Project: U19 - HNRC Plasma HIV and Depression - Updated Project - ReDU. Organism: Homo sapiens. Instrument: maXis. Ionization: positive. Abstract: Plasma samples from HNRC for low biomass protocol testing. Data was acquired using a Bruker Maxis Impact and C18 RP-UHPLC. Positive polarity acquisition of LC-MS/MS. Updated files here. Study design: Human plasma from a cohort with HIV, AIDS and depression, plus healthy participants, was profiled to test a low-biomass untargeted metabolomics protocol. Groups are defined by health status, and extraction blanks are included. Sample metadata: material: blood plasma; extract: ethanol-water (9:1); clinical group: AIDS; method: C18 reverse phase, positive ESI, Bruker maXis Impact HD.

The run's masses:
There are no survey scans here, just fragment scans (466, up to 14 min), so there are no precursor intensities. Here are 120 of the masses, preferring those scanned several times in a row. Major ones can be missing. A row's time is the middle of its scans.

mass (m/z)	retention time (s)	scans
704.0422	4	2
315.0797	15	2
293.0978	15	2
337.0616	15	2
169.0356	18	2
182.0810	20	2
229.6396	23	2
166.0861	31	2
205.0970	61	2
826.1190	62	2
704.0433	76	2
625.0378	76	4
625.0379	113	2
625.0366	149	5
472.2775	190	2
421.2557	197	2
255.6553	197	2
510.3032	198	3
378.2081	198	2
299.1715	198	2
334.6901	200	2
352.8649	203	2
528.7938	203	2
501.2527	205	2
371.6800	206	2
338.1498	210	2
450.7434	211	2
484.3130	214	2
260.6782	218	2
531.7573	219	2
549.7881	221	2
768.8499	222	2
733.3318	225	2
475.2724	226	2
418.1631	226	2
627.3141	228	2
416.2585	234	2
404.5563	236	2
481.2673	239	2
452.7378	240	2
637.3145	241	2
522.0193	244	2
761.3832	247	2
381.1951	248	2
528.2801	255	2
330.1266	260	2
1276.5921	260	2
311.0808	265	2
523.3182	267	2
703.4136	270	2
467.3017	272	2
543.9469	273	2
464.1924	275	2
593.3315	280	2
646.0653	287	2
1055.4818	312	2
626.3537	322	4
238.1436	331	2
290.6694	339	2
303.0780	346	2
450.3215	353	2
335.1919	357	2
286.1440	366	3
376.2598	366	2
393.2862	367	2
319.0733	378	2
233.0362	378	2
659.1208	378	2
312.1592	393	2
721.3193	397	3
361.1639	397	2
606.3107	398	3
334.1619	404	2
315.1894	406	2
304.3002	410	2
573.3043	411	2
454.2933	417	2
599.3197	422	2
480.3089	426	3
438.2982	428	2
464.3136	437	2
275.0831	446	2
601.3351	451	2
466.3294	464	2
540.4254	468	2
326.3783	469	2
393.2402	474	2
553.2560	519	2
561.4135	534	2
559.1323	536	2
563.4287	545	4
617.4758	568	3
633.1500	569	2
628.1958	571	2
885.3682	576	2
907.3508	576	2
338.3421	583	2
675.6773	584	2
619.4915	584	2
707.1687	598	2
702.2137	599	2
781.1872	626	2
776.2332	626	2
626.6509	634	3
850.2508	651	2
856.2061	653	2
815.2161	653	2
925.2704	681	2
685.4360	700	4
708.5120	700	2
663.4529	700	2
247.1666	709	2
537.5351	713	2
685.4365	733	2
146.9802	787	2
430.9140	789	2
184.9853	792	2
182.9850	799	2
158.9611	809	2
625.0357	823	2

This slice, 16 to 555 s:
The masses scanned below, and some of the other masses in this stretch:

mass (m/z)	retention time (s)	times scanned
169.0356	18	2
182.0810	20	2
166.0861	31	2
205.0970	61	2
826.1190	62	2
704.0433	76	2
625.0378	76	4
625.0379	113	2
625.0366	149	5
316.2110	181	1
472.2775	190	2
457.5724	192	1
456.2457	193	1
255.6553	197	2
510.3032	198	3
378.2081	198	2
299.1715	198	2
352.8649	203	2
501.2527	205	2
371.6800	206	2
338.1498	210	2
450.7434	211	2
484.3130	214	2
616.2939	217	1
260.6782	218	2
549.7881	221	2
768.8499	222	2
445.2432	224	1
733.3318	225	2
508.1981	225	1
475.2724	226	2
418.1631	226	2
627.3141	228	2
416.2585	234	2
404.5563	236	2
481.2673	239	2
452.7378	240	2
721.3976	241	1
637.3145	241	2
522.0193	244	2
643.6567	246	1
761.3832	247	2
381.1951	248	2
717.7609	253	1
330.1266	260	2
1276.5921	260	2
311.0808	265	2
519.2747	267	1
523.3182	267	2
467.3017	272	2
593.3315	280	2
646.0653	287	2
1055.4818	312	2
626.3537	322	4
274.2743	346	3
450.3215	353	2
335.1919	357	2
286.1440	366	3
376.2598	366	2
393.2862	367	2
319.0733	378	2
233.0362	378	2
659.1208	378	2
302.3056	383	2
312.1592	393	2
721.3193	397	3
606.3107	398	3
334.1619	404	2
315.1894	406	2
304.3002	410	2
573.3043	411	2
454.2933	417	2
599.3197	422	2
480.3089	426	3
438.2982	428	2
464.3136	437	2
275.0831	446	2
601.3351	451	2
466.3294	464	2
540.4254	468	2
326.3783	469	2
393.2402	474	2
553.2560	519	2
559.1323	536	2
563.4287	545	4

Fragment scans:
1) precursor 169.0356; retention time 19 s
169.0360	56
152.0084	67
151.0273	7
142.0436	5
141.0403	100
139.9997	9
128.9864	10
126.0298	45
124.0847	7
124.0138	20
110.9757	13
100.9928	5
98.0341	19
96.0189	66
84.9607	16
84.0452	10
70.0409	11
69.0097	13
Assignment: [M+H]+ of C5H4N4O3, probably Uric acid, O=c1[nH]c(=O)c2[nH]c(O)nc2[nH]1. Class: Imidazopyrimidines.
Ranked candidates for C5H4N4O3 [M+H]+:
  Uric acid, O=c1[nH]c(=O)c2[nH]c(O)nc2[nH]1 0.84
  2,4-dihydro-1H-pyrazolo[4,3-d]pyrimidine-3,5,7-trione, O=c1[nH]c(=O)c2[nH][nH]c(=O)c2[nH]1 0.04
  something else 0.12
Annotated peaks:
  96.0189 C3H2N3O+ (C2H3NO2 lost)
  98.0341 C3H4N3O+ (C2HNO2 lost)
  124.0138 C4H2N3O2+ (CH3NO lost)
  126.0298 C4H4N3O2+ (HNCO lost)
  141.0403 C4H5N4O2+ (CO lost)
  169.0360 precursor

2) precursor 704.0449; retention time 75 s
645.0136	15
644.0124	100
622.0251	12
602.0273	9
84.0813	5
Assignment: By mass alone: 84.0813 C5H10N+.

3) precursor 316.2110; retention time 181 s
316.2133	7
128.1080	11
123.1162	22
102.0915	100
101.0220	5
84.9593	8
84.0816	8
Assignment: Likely formula C16H29NO5 ([M+H]+, ion C16H30NO5+). Class: Fatty Acyls.
Ranked candidates for C16H29NO5 [M+H]+:
  COC(=O)CCC(=O)OCCN1C(C)(C)CC(O)CC1(C)C 0.11
  CC1(C)CC(OC(=O)CCCC(=O)O)CC(C)(C)N1CCO (in silico) 0.03
  COC(=O)CCC(=O)OC1CC(C)(C)N(CCO)C(C)(C)C1 (in silico) 0.03
  something else 0.83
Annotated peaks:
  84.0816 C5H10N+
  102.0915 C5H12NO+
  123.1162 C9H15+
  316.2133 precursor

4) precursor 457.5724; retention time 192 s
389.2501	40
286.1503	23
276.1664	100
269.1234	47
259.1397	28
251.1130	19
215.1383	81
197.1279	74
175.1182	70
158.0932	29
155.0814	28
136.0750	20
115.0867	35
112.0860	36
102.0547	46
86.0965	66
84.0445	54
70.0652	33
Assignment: By mass alone: 155.0814 C7H11N2O2+, 115.0867 C5H11N2O+, 102.0547 C4H8NO2+, 86.0965 C5H12N+, 84.0445 C4H6NO+, 70.0652 C4H8N+. Possible markers: 86.0965 (leucine or isoleucine immonium), 84.0445 (glutamate or glutamine fragment), 70.0652 (proline immonium).

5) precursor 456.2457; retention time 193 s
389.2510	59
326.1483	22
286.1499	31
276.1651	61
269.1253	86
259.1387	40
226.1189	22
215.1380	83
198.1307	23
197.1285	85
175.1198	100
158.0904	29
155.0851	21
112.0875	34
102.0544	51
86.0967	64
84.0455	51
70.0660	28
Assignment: By mass alone: 155.0851 C12H11+, 102.0544 C4H8NO2+, 86.0967 C5H12N+. Possible markers: 86.0967 (leucine or isoleucine immonium).

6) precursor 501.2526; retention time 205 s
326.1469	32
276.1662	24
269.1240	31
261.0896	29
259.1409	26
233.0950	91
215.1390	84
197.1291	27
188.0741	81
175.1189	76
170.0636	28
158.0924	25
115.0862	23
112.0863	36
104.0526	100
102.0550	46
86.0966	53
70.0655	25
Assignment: Candidate ion formulas, none certain: C26H37N4O4S+ 0.13. By mass alone: 158.0924 C6H12N3O2+, 115.0862 C5H11N2O+, 112.0863 C5H10N3+, 102.0550 C4H8NO2+, 86.0966 C5H12N+, 70.0655 C4H8N+. Possible markers: 86.0966 (leucine or isoleucine immonium), 70.0655 (proline immonium).

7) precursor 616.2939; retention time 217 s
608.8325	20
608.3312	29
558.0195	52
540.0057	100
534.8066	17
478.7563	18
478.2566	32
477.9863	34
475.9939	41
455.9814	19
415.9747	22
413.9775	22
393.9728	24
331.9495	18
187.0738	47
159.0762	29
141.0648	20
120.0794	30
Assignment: By mass alone: 159.0762 C6H11N2O3+.

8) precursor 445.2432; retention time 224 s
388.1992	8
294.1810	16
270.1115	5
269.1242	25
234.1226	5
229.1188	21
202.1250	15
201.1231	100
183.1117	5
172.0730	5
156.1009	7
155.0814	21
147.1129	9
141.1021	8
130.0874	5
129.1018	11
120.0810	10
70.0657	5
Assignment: By mass alone: 155.0814 C7H11N2O2+, 147.1129 C6H15N2O2+, 141.1021 C7H13N2O+, 120.0810 C8H10N+.

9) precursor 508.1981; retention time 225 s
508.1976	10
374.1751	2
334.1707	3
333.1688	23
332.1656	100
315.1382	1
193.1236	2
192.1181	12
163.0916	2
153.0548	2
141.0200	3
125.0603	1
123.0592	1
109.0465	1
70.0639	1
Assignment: Likely formula C25H30FNO9 ([M+H]+, ion C25H31FNO9+). Class: Organooxygen compounds.
Ranked candidates for C25H30FNO9 [M+H]+:
  COc1cc(OCC2CNCCC2c2ccc(F)cc2)ccc1OC1OC(C(=O)O)C(O)C(O)C1O 0.15
  COc1cc(OC2OC(C(=O)O)C(O)C(O)C2O)ccc1OCC1CNCCC1c1ccc(F)cc1 (in silico) 0.05
  COc1ccc(OCC2CNCCC2c2ccc(F)cc2)cc1OC1OC(C(=O)O)C(O)C(O)C1O (in silico) 0.03
  something else 0.77
Annotated peaks:
  192.1181 C12H15FN+
  332.1656 C19H23FNO3+
  508.1976 precursor

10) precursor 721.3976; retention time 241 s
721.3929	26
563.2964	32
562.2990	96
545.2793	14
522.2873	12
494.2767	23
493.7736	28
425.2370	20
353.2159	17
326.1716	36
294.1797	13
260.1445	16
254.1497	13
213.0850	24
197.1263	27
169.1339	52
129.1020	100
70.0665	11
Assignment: By mass alone: 169.1339 C9H17N2O+, 129.1020 C6H13N2O+.

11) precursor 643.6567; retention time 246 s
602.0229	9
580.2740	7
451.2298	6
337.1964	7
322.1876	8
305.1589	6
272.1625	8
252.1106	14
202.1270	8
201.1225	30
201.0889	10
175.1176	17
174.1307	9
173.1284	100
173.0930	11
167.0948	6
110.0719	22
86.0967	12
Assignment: By mass alone: 173.1284 C8H17N2O2+, 86.0967 C5H12N+.

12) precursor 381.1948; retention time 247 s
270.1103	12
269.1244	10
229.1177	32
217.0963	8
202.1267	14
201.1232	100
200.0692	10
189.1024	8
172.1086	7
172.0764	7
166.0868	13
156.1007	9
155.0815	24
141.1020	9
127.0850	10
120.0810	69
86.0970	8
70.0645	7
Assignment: By mass alone: 166.0868 C9H12NO2+, 155.0815 C7H11N2O2+, 141.1020 C7H13N2O+, 120.0810 C8H10N+, 86.0970 C5H12N+, 70.0645 C4H8N+. Possible markers: 120.0810 (phenylalanine immonium).

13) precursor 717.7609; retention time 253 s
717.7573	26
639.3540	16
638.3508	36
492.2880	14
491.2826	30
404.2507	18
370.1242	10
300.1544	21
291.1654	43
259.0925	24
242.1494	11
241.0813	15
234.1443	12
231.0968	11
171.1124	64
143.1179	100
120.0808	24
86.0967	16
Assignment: By mass alone: 143.1179 C7H15N2O+, 120.0808 C8H10N+, 86.0967 C5H12N+. Possible markers: 120.0808 (phenylalanine immonium), 86.0967 (leucine or isoleucine immonium).

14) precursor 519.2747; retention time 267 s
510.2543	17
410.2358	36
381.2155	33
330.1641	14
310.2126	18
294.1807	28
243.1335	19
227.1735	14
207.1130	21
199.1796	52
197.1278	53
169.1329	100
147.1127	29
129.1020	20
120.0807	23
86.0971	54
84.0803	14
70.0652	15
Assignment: By mass alone: 147.1127 C6H15N2O2+, 129.1020 C6H13N2O+, 120.0807 C8H10N+, 84.0803 C5H10N+, 70.0652 C4H8N+. Possible markers: 120.0807 (phenylalanine immonium).

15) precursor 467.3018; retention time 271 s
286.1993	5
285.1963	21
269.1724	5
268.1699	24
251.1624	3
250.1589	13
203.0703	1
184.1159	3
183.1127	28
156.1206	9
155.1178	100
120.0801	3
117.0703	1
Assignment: [M+H]+ of C27H38N4O3; best candidate, uncertain: CC(C)C(C(=O)NC(Cc1ccccc1)CC(O)C(N)Cc1ccccc1)N1CCCNC1=O. Class: Carboxylic acids and derivatives.
Ranked candidates for C27H38N4O3 [M+H]+:
  CC(C)C(C(=O)NC(Cc1ccccc1)CC(O)C(N)Cc1ccccc1)N1CCCNC1=O 0.56
  something else 0.44
Annotated peaks:
  155.1178 C8H15N2O+
  183.1127 C9H15N2O2+
  250.1589 C18H20N+
  268.1699 C18H22NO+
  285.1963 C18H25N2O+

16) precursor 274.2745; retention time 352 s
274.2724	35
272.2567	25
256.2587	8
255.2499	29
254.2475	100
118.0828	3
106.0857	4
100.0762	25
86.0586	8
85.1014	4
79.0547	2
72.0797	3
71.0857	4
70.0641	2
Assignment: Composition C16H36NO2+; not identified further.

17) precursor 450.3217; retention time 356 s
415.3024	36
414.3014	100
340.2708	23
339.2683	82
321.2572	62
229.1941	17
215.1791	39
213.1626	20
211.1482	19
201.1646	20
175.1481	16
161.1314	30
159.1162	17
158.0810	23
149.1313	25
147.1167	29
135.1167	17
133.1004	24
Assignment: [M+H]+ of C26H43NO5, probably Glycoursodeoxycholic acid, CC(CCC(=O)NCC(=O)O)C1CCC2C3C(O)CC4CC(O)CCC4(C)C3CCC12C. Class: Steroids and steroid derivatives.
Ranked candidates for C26H43NO5 [M+H]+:
  Glycoursodeoxycholic acid, CC(CCC(=O)NCC(=O)O)C1CCC2C3C(O)CC4CC(O)CCC4(C)C3CCC12C 0.82
  glycodeoxycholic acid, CC(CCC(=O)NCC(=O)O)C1CCC2C3CCC4CC(O)CCC4(C)C3CC(O)C12C 0.03
  something else 0.15
Annotated peaks:
  133.1004 C10H13+
  135.1167 C10H15+
  147.1167 C11H15+
  158.0810 C7H12NO3+
  159.1162 C12H15+
  161.1314 C12H17+
  175.1481 C13H19+
  201.1646 C15H21+
  211.1482 C16H19+
  213.1626 C16H21+
  215.1791 C16H23+
  229.1941 C17H25+
  321.2572 C24H33+
  339.2683 C24H35O+
  414.3014 C26H40NO3+ (2 H2O lost)

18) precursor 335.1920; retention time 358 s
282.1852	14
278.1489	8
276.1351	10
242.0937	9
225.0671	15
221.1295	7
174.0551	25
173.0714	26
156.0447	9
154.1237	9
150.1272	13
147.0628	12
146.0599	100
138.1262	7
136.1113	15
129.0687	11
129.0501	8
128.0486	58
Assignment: By mass alone: 150.1272 C10H16N+, 136.1113 C9H14N+.

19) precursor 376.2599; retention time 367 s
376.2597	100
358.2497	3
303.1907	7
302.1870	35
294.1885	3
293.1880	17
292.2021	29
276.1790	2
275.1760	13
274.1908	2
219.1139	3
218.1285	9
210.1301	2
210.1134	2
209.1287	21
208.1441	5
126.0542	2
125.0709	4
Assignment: [M+H]+ of C21H33N3O3, probably CC(C)(C)C(=O)Nc1cc(NC(=O)C(C)(C)C)cc(NC(=O)C(C)(C)C)c1. Class: Benzene and substituted derivatives.
Ranked candidates for C21H33N3O3 [M+H]+:
  CC(C)(C)C(=O)Nc1cc(NC(=O)C(C)(C)C)cc(NC(=O)C(C)(C)C)c1 0.71
  something else 0.29
Annotated peaks:
  125.0709 C6H9N2O+
  126.0542 C6H8NO2+
  208.1441 C11H18N3O+
  209.1287 C11H17N2O2+
  218.1285 C12H16N3O+
  274.1908 C16H24N3O+
  275.1760 C16H23N2O2+
  292.2021 C16H26N3O2+ (C5H8O lost)
  293.1880 C19H23N3+•
  302.1870 C17H24N3O2+ (C4H10O lost)
  358.2497 C21H32N3O2+ (H2O lost)
  376.2597 precursor

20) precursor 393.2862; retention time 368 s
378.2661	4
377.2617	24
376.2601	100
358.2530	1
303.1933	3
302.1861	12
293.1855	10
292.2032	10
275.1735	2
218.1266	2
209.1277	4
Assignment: Comes out with scan 19, and the two masses fit one molecule, C21H33N3O3, as [M+H]+ there and [M+NH4]+ here. [M+NH4]+ of C21H33N3O3; best candidate, uncertain: CC(C)(C)C(=O)Nc1cc(NC(=O)C(C)(C)C)cc(NC(=O)C(C)(C)C)c1. Class: Benzene and substituted derivatives.
Ranked candidates for C21H33N3O3 [M+NH4]+:
  CC(C)(C)C(=O)Nc1cc(NC(=O)C(C)(C)C)cc(NC(=O)C(C)(C)C)c1 0.67
  N-[3,5-bis(2-methylbutanoylamino)phenyl]-2-methylbutanamide, CCC(C)C(=O)Nc1cc(NC(=O)C(C)CC)cc(NC(=O)C(C)CC)c1 0.05
  something else 0.28
Annotated peaks:
  293.1855 C16H25N2O3+
  302.1861 C19H26O3+•
  376.2601 C21H34N3O3+ (NH3 lost)

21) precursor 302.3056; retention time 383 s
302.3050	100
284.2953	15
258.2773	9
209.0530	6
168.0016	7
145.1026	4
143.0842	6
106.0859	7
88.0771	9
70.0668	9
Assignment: Composition C18H40NO2+; not identified further. A better scan would help confirm this.

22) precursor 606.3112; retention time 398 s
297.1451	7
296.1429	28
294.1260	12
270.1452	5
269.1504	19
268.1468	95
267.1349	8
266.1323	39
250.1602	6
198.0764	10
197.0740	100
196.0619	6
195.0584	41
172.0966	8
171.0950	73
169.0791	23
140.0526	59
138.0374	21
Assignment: [M+H]+ of C33H43N5O4S, probably CC(C)c1nc(CN(C)C(=O)NC(C(=O)NC(Cc2ccccc2)CC2OC(=O)NC2Cc2ccccc2)C(C)C)cs1. Class: Carboxylic acids and derivatives.
Ranked candidates for C33H43N5O4S [M+H]+:
  CC(C)c1nc(CN(C)C(=O)NC(C(=O)NC(Cc2ccccc2)CC2OC(=O)NC2Cc2ccccc2)C(C)C)cs1 0.76
  something else 0.24
Annotated peaks:
  138.0374 C7H8NS+
  140.0526 C7H10NS+
  169.0791 C8H13N2S+
  171.0950 C8H15N2S+
  195.0584 C9H11N2OS+
  197.0740 C9H13N2OS+
  266.1323 C13H20N3OS+
  268.1468 C13H22N3OS+
  270.1452 C12H20N3O4+
  294.1260 C14H20N3O2S+

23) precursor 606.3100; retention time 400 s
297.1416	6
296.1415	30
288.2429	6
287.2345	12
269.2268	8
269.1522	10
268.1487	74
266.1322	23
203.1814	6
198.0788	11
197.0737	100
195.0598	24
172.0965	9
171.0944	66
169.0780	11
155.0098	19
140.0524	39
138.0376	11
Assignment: [M+H]+ of C33H43N5O4S, probably CC(C)c1nc(CN(C)C(=O)NC(C(=O)NC(Cc2ccccc2)CC2OC(=O)NC2Cc2ccccc2)C(C)C)cs1. Class: Carboxylic acids and derivatives.
Ranked candidates for C33H43N5O4S [M+H]+:
  CC(C)c1nc(CN(C)C(=O)NC(C(=O)NC(Cc2ccccc2)CC2OC(=O)NC2Cc2ccccc2)C(C)C)cs1 0.75
  something else 0.25
Annotated peaks:
  138.0376 C7H8NS+
  140.0524 C7H10NS+
  171.0944 C8H15N2S+
  197.0737 C9H13N2OS+
  266.1322 C13H20N3OS+
  269.2268 C20H29+
  287.2345 C18H29N3+•
  288.2429 C18H30N3+
  296.1415 C14H22N3O2S+
  297.1416 C18H21N2S+

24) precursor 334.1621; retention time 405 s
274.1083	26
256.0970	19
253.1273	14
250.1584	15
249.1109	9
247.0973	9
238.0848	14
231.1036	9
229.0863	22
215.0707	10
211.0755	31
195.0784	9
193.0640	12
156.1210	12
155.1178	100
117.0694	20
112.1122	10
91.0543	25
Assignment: By mass alone: 155.1178 C8H15N2O+, 117.0694 C9H9+, 112.1122 C7H14N+, 91.0543 C7H7+. Possible markers: 91.0543 (benzyl or tropylium).

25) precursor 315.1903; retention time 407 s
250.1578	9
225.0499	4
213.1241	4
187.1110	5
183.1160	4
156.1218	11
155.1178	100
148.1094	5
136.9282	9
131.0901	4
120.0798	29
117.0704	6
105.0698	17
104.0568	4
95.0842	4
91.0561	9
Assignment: By mass alone: 155.1178 C8H15N2O+, 117.0704 C9H9+, 105.0698 C8H9+.

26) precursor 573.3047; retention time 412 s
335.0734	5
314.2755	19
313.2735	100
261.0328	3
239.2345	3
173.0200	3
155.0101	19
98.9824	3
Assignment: Likely the lipid LPI 16:0 (C25H49O12P, [M+H]+).
Annotated peaks:
  155.0101 C3H8O5P+
  313.2735 C19H37O3+
  335.0734 C9H20O11P+

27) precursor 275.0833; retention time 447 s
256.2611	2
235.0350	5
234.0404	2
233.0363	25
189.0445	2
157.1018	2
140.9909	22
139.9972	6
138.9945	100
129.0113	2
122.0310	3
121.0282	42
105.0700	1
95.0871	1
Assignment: [M+H]+ of C16H15ClO2; best candidate, uncertain: (4-chlorophenyl)-(4-propan-2-yloxyphenyl)methanone, CC(C)Oc1ccc(C(=O)c2ccc(Cl)cc2)cc1. Class: Benzene and substituted derivatives.
Ranked candidates for C16H15ClO2 [M+H]+:
  (4-chlorophenyl)-(4-propan-2-yloxyphenyl)methanone, CC(C)Oc1ccc(C(=O)c2ccc(Cl)cc2)cc1 0.55
  (3-chlorophenyl)-(4-propan-2-yloxyphenyl)methanone, CC(C)Oc1ccc(C(=O)c2cccc(Cl)c2)cc1 0.15
  (2-chlorophenyl)-(4-propan-2-yloxyphenyl)methanone, CC(C)Oc1ccc(C(=O)c2ccccc2Cl)cc1 0.12
  something else 0.18
Annotated peaks:
  121.0282 C7H5O2+
  138.9945 C7H4ClO+
  233.0363 C13H10ClO2+ (C3H6 lost)

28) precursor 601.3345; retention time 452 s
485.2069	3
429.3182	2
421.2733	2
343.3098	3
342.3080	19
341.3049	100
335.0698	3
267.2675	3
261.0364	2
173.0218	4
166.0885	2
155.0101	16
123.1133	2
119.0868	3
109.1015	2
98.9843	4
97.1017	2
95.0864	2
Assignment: Likely the lipid LPI 18:0 (C27H53O12P, [M+H]+).
Annotated peaks:
  155.0101 C3H8O5P+
  341.3049 C21H41O3+

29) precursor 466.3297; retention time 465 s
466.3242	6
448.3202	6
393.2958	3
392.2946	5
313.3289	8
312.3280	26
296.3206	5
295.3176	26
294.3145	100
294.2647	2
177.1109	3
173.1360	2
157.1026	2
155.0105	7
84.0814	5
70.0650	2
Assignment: Likely formula C23H48NO6P ([M+H]+, ion C23H49NO6P+). Class: Glycerophospholipids. A better scan would help confirm this.
Annotated peaks:
  84.0814 C5H10N+
  155.0105 C3H8O5P+
  294.3145 C20H40N+
  466.3242 precursor

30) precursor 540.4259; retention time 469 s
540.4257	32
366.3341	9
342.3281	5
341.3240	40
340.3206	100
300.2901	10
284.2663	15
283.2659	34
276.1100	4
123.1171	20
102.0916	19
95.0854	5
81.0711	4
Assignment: Likely formula C31H57NO6 ([M+H]+, ion C31H58NO6+). Class: Fatty Acyls.
Ranked candidates for C31H57NO6 [M+H]+:
  CCCCCCCCCCCCCCCC(=O)OCCN1C(C)(C)CC(OC(=O)CCC(=O)O)CC1(C)C (in silico) 0.23
  something else 0.77
Annotated peaks:
  95.0854 C7H11+
  102.0916 C5H12NO+
  123.1171 C9H15+
  300.2901 C18H38NO2+
  340.3206 C21H42NO2+
  540.4257 precursor

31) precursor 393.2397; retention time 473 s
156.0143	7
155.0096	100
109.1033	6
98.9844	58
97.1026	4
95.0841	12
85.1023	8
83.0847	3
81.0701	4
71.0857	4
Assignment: Composition C19H38O6P+; not identified further. Class: Glycerophospholipids.
Annotated peaks:
  98.9844 H4O4P+
  155.0096 C3H8O5P+

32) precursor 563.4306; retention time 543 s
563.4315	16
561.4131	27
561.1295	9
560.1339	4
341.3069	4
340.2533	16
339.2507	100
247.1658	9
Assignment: Likely formula C32H60O6 ([M+Na]+, ion C32H60NaO6+).
Annotated peaks:
  247.1658 C14H24NaO2+
  339.2507 C18H36NaO4+
  563.4315 precursor

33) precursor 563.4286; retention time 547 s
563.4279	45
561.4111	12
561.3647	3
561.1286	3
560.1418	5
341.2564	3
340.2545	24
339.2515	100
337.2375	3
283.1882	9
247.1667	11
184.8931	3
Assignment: Ion formula probably C32H60NaO6+.
Annotated peaks:
  247.1667 C14H24NaO2+
  283.1882 C14H28NaO4+
  563.4279 precursor

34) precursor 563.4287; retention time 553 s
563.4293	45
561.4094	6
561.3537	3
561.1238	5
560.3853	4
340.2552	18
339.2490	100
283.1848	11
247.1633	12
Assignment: Likely formula C32H60O6 ([M+Na]+, ion C32H60NaO6+). A better scan would help confirm this.
Annotated peaks:
  339.2490 C18H36NaO4+
  563.4293 precursor

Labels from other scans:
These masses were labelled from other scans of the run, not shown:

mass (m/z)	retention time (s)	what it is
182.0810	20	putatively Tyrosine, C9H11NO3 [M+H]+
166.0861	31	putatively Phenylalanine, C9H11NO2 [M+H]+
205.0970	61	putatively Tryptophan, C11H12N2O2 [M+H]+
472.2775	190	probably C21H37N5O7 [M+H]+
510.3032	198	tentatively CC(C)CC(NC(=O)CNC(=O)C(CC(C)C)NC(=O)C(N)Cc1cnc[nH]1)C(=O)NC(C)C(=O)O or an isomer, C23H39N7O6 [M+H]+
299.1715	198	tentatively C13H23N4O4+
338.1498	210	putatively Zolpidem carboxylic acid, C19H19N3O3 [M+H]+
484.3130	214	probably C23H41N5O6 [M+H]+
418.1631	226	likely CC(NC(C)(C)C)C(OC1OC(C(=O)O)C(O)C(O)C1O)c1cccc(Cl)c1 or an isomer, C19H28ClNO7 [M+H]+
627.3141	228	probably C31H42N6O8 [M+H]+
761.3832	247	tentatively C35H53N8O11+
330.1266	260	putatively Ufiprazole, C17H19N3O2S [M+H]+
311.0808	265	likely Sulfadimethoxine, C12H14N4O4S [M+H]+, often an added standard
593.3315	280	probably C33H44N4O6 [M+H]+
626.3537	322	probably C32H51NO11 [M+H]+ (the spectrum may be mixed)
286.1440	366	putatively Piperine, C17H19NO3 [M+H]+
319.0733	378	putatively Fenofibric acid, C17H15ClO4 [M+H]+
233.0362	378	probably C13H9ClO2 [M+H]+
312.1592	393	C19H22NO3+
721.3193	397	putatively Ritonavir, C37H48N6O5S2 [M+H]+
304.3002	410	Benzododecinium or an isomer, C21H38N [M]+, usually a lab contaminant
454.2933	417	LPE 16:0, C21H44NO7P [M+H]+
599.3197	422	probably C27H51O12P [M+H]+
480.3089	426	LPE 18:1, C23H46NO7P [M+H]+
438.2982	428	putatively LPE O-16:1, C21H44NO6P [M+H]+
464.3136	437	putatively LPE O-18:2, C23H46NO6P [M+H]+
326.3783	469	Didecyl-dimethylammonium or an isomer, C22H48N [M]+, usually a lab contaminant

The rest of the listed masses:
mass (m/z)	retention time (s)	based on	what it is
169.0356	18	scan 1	likely Uric acid, C5H4N4O3 [M+H]+
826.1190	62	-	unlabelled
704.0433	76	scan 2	unlabelled
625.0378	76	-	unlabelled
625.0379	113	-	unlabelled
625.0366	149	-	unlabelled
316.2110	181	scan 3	probably C16H29NO5 [M+H]+
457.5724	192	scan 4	unlabelled
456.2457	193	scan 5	unlabelled
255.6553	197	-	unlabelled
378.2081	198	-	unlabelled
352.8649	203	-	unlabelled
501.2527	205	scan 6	unlabelled
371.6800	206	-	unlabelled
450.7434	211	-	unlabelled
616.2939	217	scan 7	unlabelled
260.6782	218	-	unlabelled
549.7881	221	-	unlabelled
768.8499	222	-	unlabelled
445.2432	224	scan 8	unlabelled
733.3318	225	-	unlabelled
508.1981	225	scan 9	probably C25H30FNO9 [M+H]+
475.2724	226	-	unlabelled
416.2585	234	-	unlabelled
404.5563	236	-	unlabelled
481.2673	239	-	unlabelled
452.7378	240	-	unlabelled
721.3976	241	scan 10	unlabelled
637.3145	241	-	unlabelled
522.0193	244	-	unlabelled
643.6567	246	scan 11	unlabelled
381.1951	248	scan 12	unlabelled
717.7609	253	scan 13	unlabelled
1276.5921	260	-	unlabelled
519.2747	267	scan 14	unlabelled
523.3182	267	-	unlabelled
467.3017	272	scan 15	tentatively CC(C)C(C(=O)NC(Cc1ccccc1)CC(O)C(N)Cc1ccccc1)N1CCCNC1=O, C27H38N4O3 [M+H]+
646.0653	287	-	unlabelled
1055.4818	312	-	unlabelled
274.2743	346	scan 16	probably C16H36NO2+
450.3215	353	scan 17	likely Glycoursodeoxycholic acid, C26H43NO5 [M+H]+
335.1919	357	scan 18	unlabelled
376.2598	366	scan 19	likely CC(C)(C)C(=O)Nc1cc(NC(=O)C(C)(C)C)cc(NC(=O)C(C)(C)C)c1, C21H33N3O3 [M+H]+, usually a lab contaminant
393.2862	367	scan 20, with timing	probably [M+NH4]+ of the molecule that gives 376.2598 (C21H33N3O3), usually a lab contaminant
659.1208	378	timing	probably [2M+Na]+ of the molecule that gives 319.0733 (putatively Fenofibric acid)
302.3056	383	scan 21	probably C18H40NO2+
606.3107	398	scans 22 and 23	likely CC(C)c1nc(CN(C)C(=O)NC(C(=O)NC(Cc2ccccc2)CC2OC(=O)NC2Cc2ccccc2)C(C)C)cs1, C33H43N5O4S [M+H]+
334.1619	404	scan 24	unlabelled
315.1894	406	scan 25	unlabelled
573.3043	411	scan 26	likely LPI 16:0, C25H49O12P [M+H]+
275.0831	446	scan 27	tentatively (4-chlorophenyl)-(4-propan-2-yloxyphenyl)methanone, C16H15ClO2 [M+H]+
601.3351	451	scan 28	likely LPI 18:0, C27H53O12P [M+H]+
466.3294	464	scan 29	probably C23H48NO6P [M+H]+
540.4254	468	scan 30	probably C31H57NO6 [M+H]+
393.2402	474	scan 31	C19H38O6P+
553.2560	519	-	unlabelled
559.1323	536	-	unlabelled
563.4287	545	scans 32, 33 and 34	probably C32H60O6 [M+Na]+

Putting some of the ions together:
- At 366 s, 2 masses probably come from one molecule, likely CC(C)(C)C(=O)Nc1cc(NC(=O)C(C)(C)C)cc(NC(=O)C(C)(C)C)c1 (C21H33N3O3), usually a lab contaminant: 376.2598 [M+H]+ and 393.2862 [M+NH4]+.
- At 378 s, 2 masses probably come from one molecule, putatively Fenofibric acid (C17H15ClO4): 319.0733 [M+H]+ and 659.1208 [2M+Na]+.